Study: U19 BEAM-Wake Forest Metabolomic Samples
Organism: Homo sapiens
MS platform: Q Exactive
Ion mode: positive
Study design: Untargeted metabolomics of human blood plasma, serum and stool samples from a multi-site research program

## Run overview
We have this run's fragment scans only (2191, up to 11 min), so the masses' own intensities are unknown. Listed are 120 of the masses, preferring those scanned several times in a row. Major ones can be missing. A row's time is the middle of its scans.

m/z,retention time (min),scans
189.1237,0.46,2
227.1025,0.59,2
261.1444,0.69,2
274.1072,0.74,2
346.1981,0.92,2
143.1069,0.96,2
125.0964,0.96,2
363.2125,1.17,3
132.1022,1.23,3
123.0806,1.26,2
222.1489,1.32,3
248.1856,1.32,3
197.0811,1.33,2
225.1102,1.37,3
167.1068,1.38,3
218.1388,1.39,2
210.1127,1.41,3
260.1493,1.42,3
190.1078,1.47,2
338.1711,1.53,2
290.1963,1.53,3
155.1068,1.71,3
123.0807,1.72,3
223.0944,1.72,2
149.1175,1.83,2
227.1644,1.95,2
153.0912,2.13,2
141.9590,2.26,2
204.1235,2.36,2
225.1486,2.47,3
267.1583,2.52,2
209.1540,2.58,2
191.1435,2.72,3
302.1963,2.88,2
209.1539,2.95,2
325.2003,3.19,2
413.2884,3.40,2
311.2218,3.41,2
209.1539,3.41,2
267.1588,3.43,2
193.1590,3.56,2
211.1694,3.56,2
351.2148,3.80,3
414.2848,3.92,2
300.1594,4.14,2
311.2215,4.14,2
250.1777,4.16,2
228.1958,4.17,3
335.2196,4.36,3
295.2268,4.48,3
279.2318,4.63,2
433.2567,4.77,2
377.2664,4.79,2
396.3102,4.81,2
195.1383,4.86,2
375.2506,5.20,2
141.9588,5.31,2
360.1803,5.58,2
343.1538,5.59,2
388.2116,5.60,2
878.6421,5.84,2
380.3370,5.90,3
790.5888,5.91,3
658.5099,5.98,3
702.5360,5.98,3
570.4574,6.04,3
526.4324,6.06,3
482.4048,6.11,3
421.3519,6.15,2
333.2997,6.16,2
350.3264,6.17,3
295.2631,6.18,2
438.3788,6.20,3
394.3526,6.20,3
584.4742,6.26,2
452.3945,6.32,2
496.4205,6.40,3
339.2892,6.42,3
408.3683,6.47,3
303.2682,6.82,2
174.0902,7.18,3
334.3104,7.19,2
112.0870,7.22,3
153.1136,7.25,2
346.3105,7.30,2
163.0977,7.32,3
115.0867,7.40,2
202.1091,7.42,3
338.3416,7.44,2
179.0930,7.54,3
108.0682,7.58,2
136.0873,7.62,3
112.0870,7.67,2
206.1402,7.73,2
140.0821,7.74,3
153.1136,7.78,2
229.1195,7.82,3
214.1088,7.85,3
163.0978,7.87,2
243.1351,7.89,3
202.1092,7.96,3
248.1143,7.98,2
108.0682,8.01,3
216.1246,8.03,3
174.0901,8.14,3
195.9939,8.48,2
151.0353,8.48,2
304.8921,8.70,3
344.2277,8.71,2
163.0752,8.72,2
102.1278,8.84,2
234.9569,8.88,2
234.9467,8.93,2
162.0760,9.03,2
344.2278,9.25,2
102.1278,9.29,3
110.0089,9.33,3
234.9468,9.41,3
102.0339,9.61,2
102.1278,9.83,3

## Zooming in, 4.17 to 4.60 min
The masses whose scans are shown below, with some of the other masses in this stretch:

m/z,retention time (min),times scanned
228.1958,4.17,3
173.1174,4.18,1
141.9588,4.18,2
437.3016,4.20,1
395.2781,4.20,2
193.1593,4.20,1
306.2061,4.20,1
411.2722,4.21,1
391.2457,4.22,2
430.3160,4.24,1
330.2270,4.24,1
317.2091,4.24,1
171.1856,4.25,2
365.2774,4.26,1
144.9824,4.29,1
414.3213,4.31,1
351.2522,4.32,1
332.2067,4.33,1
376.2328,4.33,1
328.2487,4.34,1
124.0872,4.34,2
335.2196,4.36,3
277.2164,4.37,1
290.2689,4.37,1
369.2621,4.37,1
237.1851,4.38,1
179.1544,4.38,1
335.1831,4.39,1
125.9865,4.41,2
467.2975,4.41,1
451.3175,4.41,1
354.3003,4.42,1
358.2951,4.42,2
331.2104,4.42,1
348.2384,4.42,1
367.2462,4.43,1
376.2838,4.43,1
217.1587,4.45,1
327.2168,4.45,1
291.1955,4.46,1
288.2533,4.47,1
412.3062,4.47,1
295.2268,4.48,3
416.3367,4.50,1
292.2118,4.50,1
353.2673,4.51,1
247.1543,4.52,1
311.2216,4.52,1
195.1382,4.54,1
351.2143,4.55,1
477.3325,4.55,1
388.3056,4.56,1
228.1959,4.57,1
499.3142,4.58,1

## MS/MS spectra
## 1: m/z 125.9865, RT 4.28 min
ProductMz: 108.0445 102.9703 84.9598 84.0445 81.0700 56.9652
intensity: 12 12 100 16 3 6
Reads as calcium adduct ion (CaC3H4NO2+). (p = 0.65)

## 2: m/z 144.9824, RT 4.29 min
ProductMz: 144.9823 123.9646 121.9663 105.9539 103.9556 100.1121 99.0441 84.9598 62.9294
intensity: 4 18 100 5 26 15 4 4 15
Likely inorganic or metal-containing ion. (p = 0.80)

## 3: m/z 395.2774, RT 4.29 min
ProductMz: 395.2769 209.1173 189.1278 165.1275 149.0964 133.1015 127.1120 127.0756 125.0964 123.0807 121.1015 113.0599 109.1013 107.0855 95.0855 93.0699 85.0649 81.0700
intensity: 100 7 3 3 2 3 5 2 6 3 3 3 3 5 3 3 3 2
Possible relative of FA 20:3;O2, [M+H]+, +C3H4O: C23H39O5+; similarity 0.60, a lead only. By mass alone: 165.1275 C11H17O+, 149.0964 C10H13O+, 133.1015 C10H13+, 127.1120 C8H15O+, 127.0756 C7H11O2+, 125.0964 C8H13O+, 123.0807 C8H11O+, 121.1015 C9H13+, 113.0599 C6H9O2+, 109.1013 C8H13+, 107.0855 C8H11+, 95.0855 C7H11+, 93.0699 C7H9+, 85.0649 C5H9O+, 81.0700 C6H9+.

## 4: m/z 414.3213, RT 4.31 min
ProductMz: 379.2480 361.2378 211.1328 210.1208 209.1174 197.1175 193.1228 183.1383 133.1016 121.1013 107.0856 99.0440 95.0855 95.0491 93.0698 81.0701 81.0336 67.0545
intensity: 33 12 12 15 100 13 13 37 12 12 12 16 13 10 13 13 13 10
Ion formula probably C23H44NO5+. (p = 0.78).
Structure candidates for C23H40O5 [M+NH4]+, most likely first: Pimilprost, CCCCC(C)CC(O)C=CC1C(O)CC2CC(CCOCC(=O)OC)CC21, p=0.10; none of these, p=0.90
Fragment ions: 67.0545: C5H7+; 81.0336: C5H5O+; 81.0701: C6H9+; 93.0698: C7H9+; 95.0491: C6H7O+; 95.0855: C7H11+; 99.0440: C5H7O2+; 107.0856: C8H11+; 121.1013: C9H13+; 133.1016: C10H13+; 183.1383: C11H19O2+; 193.1228: C12H17O2+; 197.1175: C11H17O3+; 209.1174: C12H17O3+; 211.1328: C12H19O3+

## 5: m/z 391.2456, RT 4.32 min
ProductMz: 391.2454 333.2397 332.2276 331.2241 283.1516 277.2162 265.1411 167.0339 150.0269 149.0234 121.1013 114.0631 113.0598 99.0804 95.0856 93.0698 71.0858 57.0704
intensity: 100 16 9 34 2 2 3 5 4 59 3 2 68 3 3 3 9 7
Ion C21H36NaO5+, likely [M+Na]+ of C21H36O5; structure open. (p = 0.84).
Structure candidates for C21H36O5 [M+Na]+, most likely first: 1,2r-diacetoxy-4r-hydroxy-n-heptadeca-16-yne, C#CCCCCCCCCCCCC(O)CC(COC(C)=O)OC(C)=O, p=0.10; [(2R,4R)-2-acetyloxy-1-hydroxyheptadec-16-yn-4-yl] acetate, C#CCCCCCCCCCCCC(CC(CO)OC(C)=O)OC(C)=O, p=0.10; 1,4r-diacetoxy-2r-hydroxy-n-heptadec-16-yne, C#CCCCCCCCCCCCC(CC(O)COC(C)=O)OC(C)=O, p=0.04; none of these, p=0.76
Fragment ions: 57.0704: C4H9+; 71.0858: C5H11+; 95.0856: C7H11+; 113.0598: C6H9O2+; 121.1013: C9H13+; 149.0234: C8H5O3+; 167.0339: C8H7O4+; 265.1411: C13H22NaO4+; 331.2241: C19H32NaO3+ loss of C2H4O2; 333.2397: C19H34NaO3+ loss of C2H2O2; 391.2454: precursor

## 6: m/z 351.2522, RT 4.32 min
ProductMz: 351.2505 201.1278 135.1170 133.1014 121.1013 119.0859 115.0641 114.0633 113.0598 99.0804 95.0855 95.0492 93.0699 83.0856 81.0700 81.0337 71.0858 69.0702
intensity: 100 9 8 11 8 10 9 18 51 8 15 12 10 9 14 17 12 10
By mass alone: 135.1170 C10H15+, 133.1014 C10H13+, 121.1013 C9H13+, 119.0859 C9H11+, 113.0598 C6H9O2+, 99.0804 C6H11O+, 95.0855 C7H11+, 95.0492 C6H7O+, 93.0699 C7H9+, 83.0856 C6H11+, 81.0700 C6H9+, 81.0337 C5H5O+, 71.0858 C5H11+, 69.0702 C5H9+.

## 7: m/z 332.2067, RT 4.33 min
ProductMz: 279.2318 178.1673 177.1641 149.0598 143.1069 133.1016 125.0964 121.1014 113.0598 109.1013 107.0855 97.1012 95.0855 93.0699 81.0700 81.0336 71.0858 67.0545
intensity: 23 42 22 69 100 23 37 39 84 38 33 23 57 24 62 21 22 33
Ion formula probably C16H30NO6+. A better scan would help confirm this. (p = 0.78).
Fragment ions: 67.0545: C5H7+; 71.0858: C5H11+; 81.0336: C5H5O+; 81.0700: C6H9+; 93.0699: C7H9+; 95.0855: C7H11+; 97.1012: C7H13+; 107.0855: C8H11+; 109.1013: C8H13+; 113.0598: C6H9O2+; 121.1014: C9H13+; 125.0964: C8H13O+; 133.1016: C10H13+; 143.1069: C8H15O2+; 149.0598: C9H9O2+; 177.1641: C13H21+

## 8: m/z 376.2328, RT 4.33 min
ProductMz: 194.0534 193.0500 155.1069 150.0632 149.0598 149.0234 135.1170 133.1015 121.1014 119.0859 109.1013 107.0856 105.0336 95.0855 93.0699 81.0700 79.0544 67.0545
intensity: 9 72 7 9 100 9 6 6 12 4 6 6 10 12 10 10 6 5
Ion formula probably C18H34NO7+. A better scan would help confirm this. (p = 0.77).
Fragment ions: 67.0545: C5H7+; 79.0544: C6H7+; 81.0700: C6H9+; 93.0699: C7H9+; 95.0855: C7H11+; 105.0336: C7H5O+; 107.0856: C8H11+; 109.1013: C8H13+; 119.0859: C9H11+; 121.1014: C9H13+; 133.1015: C10H13+; 135.1170: C10H15+; 149.0234: C8H5O3+; 149.0598: C9H9O2+; 155.1069: C9H15O2+; 193.0500: C10H9O4+

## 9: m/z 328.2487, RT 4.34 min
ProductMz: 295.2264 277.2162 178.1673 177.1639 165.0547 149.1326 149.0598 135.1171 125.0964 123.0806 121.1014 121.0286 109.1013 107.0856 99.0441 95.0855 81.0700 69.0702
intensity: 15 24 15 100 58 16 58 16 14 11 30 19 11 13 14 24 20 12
Ion formula probably C18H34NO4+. (p = 0.59).
Fragment ions: 69.0702: C5H9+; 81.0700: C6H9+; 95.0855: C7H11+; 99.0441: C5H7O2+; 107.0856: C8H11+; 109.1013: C8H13+; 121.0286: C7H5O2+; 121.1014: C9H13+; 123.0806: C8H11O+; 125.0964: C8H13O+; 135.1171: C10H15+; 149.0598: C9H9O2+; 149.1326: C11H17+; 165.0547: C9H9O3+; 177.1639: C13H21+

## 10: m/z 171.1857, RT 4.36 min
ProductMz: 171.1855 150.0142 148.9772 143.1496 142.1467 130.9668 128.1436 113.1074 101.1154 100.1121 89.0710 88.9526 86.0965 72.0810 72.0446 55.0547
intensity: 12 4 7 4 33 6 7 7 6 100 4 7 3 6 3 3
Ion C10H23N2+, likely [M+H]+ of C10H22N2; structure open. (p = 0.88).
Structure candidates for C10H22N2 [M+H]+, most likely first: N,N,N',N'-tetraethylethene-1,2-diamine, CCN(C=CN(CC)CC)CC, p=0.17; none of these, p=0.83
Fragment ions: 72.0810: C4H10N+ loss of C6H13N; 100.1121: C6H14N+ loss of C4H9N; 113.1074: C6H13N2+ loss of C4H10; 128.1436: C8H18N+ loss of C2H5N; 171.1855: precursor

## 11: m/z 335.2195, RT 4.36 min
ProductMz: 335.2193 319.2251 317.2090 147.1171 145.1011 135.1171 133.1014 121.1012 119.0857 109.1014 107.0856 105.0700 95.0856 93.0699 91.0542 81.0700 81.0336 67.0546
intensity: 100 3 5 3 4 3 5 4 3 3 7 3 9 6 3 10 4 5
Ion formula probably C18H32NaO4+. (p = 0.68).
Fragment ions: 67.0546: C5H7+; 81.0336: C5H5O+; 81.0700: C6H9+; 91.0542: C7H7+; 93.0699: C7H9+; 95.0856: C7H11+; 105.0700: C8H9+; 107.0856: C8H11+; 109.1014: C8H13+; 119.0857: C9H11+; 121.1012: C9H13+; 133.1014: C10H13+; 135.1171: C10H15+; 145.1011: C11H13+; 147.1171: C11H15+; 317.2090: C18H30NaO3+ loss of H2O; 335.2193: precursor

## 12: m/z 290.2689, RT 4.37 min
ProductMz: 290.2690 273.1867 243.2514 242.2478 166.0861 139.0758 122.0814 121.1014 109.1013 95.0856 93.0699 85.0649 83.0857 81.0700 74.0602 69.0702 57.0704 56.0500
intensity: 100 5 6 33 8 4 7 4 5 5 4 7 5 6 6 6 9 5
Ion formula probably C16H36NO3+. (p = 0.68).
Fragment ions: 56.0500: C3H6N+; 57.0704: C4H9+; 69.0702: C5H9+; 74.0602: C3H8NO+; 81.0700: C6H9+; 83.0857: C6H11+; 85.0649: C5H9O+; 93.0699: C7H9+; 95.0856: C7H11+; 109.1013: C8H13+; 121.1014: C9H13+; 122.0814: C4H12NO3+; 242.2478: C15H32NO+ loss of CH4O2; 290.2690: precursor

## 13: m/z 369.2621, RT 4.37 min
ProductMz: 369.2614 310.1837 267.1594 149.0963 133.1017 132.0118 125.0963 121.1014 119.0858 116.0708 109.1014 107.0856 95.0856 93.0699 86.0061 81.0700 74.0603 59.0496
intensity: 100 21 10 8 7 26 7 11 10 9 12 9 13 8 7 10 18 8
By mass alone: 149.0963 C10H13O+, 133.1017 C10H13+, 125.0963 C8H13O+, 121.1014 C9H13+, 119.0858 C9H11+, 116.0708 C5H10NO2+, 109.1014 C8H13+, 107.0856 C8H11+, 95.0856 C7H11+, 93.0699 C7H9+, 81.0700 C6H9+, 74.0603 C3H8NO+, 59.0496 C3H7O+.

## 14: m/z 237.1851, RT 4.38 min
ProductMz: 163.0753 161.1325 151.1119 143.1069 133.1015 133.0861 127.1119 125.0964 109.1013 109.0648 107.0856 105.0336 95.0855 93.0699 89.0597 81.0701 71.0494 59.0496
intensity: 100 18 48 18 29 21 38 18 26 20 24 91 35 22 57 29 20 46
Ion C15H25O2+, likely [M+H]+ of C15H24O2; structure open. (p = 0.93).
Fragment ions: 59.0496: C3H7O+; 71.0494: C4H7O+; 81.0701: C6H9+; 93.0699: C7H9+; 95.0855: C7H11+; 105.0336: C7H5O+; 107.0856: C8H11+; 109.0648: C7H9O+; 109.1013: C8H13+; 125.0964: C8H13O+; 127.1119: C8H15O+; 133.1015: C10H13+; 143.1069: C8H15O2+ loss of C7H10; 151.1119: C10H15O+ loss of C5H10O; 161.1325: C12H17+ loss of C3H8O2

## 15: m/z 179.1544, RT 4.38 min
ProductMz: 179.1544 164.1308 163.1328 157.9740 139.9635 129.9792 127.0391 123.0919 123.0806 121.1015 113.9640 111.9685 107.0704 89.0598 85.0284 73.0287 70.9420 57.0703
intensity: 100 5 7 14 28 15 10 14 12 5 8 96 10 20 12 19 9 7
The ion is C11H19N2+. A better scan would help confirm this. Some main peaks are unassigned, so the spectrum may be mixed.

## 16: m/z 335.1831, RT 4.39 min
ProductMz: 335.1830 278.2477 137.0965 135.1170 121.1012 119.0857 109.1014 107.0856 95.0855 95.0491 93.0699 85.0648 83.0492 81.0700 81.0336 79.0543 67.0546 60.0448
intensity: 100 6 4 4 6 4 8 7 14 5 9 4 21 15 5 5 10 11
Ion formula probably C17H28NaO5+. A better scan would help confirm this. (p = 0.83).
Fragment ions: 67.0546: C5H7+; 79.0543: C6H7+; 81.0336: C5H5O+; 81.0700: C6H9+; 83.0492: C5H7O+; 85.0648: C5H9O+; 93.0699: C7H9+; 95.0491: C6H7O+; 95.0855: C7H11+; 107.0856: C8H11+; 109.1014: C8H13+; 119.0857: C9H11+; 121.1012: C9H13+; 135.1170: C10H15+; 137.0965: C9H13O+; 335.1830: precursor

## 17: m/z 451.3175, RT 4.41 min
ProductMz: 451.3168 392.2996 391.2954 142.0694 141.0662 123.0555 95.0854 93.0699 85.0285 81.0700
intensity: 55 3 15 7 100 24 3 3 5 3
Candidate ion formulas, none certain: C25H43N2O5+, score 0.87. Top candidate: [M+H]+ of C25H42N2O5. Under C25H43N2O5+: assigned ions: 391.2954 C23H39N2O3+, 141.0662 C6H9N2O2+, 123.0555 C6H7N2O+, 85.0285 C4H5O2+.

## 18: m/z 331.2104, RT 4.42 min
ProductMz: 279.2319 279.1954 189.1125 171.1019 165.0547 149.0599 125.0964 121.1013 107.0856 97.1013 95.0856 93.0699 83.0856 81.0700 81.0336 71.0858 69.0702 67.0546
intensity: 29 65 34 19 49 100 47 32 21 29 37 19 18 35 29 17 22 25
Ion C17H31O6+, likely [M+H]+ of C17H30O6; structure open. (p = 0.71).
Fragment ions: 67.0546: C5H7+; 69.0702: C5H9+; 71.0858: C5H11+; 81.0336: C5H5O+; 81.0700: C6H9+; 83.0856: C6H11+; 93.0699: C7H9+; 95.0856: C7H11+; 97.1013: C7H13+; 107.0856: C8H11+; 121.1013: C9H13+; 125.0964: C8H13O+; 149.0599: C9H9O2+; 165.0547: C9H9O3+; 171.1019: C9H15O3+; 189.1125: C9H17O4+

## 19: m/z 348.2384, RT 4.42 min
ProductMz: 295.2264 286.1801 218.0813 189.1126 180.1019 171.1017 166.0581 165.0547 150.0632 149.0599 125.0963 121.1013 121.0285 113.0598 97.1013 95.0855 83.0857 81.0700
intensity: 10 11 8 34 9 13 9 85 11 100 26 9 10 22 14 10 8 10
Ion C17H34NO6+, likely [M+NH4]+ of C17H30O6; structure open. (p = 0.84).
Fragment ions: 81.0700: C6H9+; 83.0857: C6H11+; 95.0855: C7H11+; 97.1013: C7H13+; 113.0598: C6H9O2+; 121.0285: C7H5O2+; 121.1013: C9H13+; 125.0963: C8H13O+; 149.0599: C9H9O2+; 165.0547: C9H9O3+; 171.1017: C9H15O3+; 180.1019: C10H14NO2+; 189.1126: C9H17O4+

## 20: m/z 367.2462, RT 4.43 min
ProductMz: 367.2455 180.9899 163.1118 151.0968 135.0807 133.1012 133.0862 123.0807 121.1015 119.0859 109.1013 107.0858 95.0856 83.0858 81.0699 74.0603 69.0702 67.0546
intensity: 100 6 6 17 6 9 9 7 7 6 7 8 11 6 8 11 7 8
By mass alone: 163.1118 C11H15O+, 151.0968 C6H15O4+, 135.0807 C9H11O+, 133.1012 C10H13+, 133.0862 C6H13O3+, 123.0807 C8H11O+, 121.1015 C9H13+, 119.0859 C9H11+, 109.1013 C8H13+, 107.0858 C8H11+, 95.0856 C7H11+, 83.0858 C6H11+, 81.0699 C6H9+, 74.0603 C3H8NO+, 69.0702 C5H9+, 67.0546 C5H7+.

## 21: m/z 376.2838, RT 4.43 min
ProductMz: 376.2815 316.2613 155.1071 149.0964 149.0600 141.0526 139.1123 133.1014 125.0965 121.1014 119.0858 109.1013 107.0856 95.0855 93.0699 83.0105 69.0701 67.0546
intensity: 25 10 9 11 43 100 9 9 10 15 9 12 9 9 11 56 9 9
Ion formula probably C21H39NNaO3+. This ion alone may not settle the call. (p = 0.69).
Fragment ions: 67.0546: C5H7+; 69.0701: C5H9+; 83.0105: C2H4NaO2+; 93.0699: C7H9+; 95.0855: C7H11+; 107.0856: C8H11+; 109.1013: C8H13+; 119.0858: C9H11+; 121.1014: C9H13+; 125.0965: C8H13O+; 133.1014: C10H13+; 139.1123: C9H15O+; 141.0526: C5H10NaO3+; 149.0600: C9H9O2+; 149.0964: C10H13O+; 155.1071: C9H15O2+; 316.2613: C19H35NNaO+ loss of C2H4O2; 376.2815: precursor

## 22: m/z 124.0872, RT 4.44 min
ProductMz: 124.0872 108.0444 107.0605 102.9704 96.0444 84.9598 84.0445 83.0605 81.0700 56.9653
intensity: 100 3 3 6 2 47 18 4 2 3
Ion formula probably C6H10N3+. This spectrum alone may not be enough to confirm it.

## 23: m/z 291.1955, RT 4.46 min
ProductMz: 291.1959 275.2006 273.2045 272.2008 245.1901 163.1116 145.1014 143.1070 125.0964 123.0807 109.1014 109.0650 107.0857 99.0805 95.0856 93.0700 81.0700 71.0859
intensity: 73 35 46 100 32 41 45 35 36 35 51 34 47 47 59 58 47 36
The ion is C18H27O3+. (p = 1.00).
Fragment ions: 71.0859: C5H11+; 81.0700: C6H9+; 93.0700: C7H9+; 95.0856: C7H11+; 99.0805: C6H11O+; 107.0857: C8H11+; 109.0650: C7H9O+; 109.1014: C8H13+; 123.0807: C8H11O+; 125.0964: C8H13O+; 143.1070: C8H15O2+; 145.1014: C11H13+; 163.1116: C11H15O+; 245.1901: C17H25O+ loss of CH2O2; 291.1959: precursor

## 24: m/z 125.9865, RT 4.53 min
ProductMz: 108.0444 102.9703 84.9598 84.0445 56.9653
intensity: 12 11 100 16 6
Reads as calcium adduct ion (CaC3H4NO2+). (p = 0.65)

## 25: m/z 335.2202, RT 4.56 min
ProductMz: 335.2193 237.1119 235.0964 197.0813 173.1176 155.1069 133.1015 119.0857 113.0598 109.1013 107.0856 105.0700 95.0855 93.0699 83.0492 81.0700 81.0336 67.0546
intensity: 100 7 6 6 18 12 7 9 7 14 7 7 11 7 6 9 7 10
Ion C18H32NaO4+, likely [M+Na]+ of C18H32O4; structure open. (p = 0.72).
Fragment ions: 67.0546: C5H7+; 81.0336: C5H5O+; 81.0700: C6H9+; 83.0492: C5H7O+; 93.0699: C7H9+; 95.0855: C7H11+; 105.0700: C8H9+; 107.0856: C8H11+; 109.1013: C8H13+; 113.0598: C6H9O2+; 119.0857: C9H11+; 133.1015: C10H13+; 155.1069: C9H15O2+; 173.1176: C9H17O3+; 335.2193: precursor

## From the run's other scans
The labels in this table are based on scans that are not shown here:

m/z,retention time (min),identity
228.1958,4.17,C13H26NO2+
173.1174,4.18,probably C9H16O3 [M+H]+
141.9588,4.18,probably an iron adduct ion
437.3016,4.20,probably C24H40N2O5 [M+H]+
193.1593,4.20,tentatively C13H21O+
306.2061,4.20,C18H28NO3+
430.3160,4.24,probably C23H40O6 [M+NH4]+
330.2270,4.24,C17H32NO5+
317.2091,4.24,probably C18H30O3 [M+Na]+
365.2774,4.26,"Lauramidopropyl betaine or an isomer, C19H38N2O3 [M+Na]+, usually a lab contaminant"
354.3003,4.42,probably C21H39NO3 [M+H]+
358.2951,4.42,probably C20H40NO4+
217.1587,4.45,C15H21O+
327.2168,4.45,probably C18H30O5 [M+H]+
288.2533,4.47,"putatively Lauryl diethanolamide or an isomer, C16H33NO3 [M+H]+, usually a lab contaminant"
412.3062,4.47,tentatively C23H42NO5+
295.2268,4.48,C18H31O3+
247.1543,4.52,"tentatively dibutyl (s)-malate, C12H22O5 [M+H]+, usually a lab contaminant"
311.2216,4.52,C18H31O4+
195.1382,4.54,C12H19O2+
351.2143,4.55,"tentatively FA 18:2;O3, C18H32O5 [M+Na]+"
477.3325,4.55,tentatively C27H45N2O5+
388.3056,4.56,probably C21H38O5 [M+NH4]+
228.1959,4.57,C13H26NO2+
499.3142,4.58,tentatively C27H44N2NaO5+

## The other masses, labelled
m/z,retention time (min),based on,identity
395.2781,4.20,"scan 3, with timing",probably [M+H-H2O]+ of the molecule that gives 430.3160 (C23H40O6)
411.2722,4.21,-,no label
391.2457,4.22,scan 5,probably C21H36O5 [M+Na]+
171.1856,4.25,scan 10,probably C10H22N2 [M+H]+
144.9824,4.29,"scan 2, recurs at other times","probably an inorganic or metal-containing ion (perhaps background, or a peak's tail)"
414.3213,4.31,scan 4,tentatively C23H44NO5+
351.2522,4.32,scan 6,no label
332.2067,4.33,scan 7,tentatively C16H30NO6+
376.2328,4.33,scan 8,tentatively C18H34NO7+
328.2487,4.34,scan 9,tentatively C18H34NO4+
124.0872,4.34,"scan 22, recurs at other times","tentatively C6H10N3+ (perhaps background, or a peak's tail)"
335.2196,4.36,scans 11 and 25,probably C18H32O4 [M+Na]+
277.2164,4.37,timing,probably [M+H-2H2O]+ of the molecule that gives 335.2196 (C18H32O4)
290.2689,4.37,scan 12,tentatively C16H36NO3+
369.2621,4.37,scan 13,no label
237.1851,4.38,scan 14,probably C15H24O2 [M+H]+
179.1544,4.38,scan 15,probably C11H19N2+ (the spectrum may be mixed)
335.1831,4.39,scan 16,tentatively C17H28NaO5+
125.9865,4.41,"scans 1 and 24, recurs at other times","probably a calcium adduct ion (perhaps background, or a peak's tail)"
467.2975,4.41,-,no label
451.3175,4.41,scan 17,no label
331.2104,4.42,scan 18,probably C17H30O6 [M+H]+
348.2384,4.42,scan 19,probably C17H30O6 [M+NH4]+
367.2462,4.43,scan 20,no label
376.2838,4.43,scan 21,tentatively C21H39NNaO3+
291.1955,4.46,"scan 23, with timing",probably [M+H-2H2O]+ of the molecule that gives 327.2168 (C18H30O5)
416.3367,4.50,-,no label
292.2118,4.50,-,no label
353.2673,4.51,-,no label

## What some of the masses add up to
- At 4.24 min, 2 masses probably come from one molecule, C23H40O6: 430.3160 [M+NH4]+ and 395.2781 [M+H-H2O]+.
- At 4.36 min, 2 masses probably come from one molecule, C18H32O4: 335.2196 [M+Na]+ and 277.2164 [M+H-2H2O]+.
- At 4.45 min, 2 masses probably come from one molecule, C18H30O5: 327.2168 [M+H]+ and 291.1955 [M+H-2H2O]+.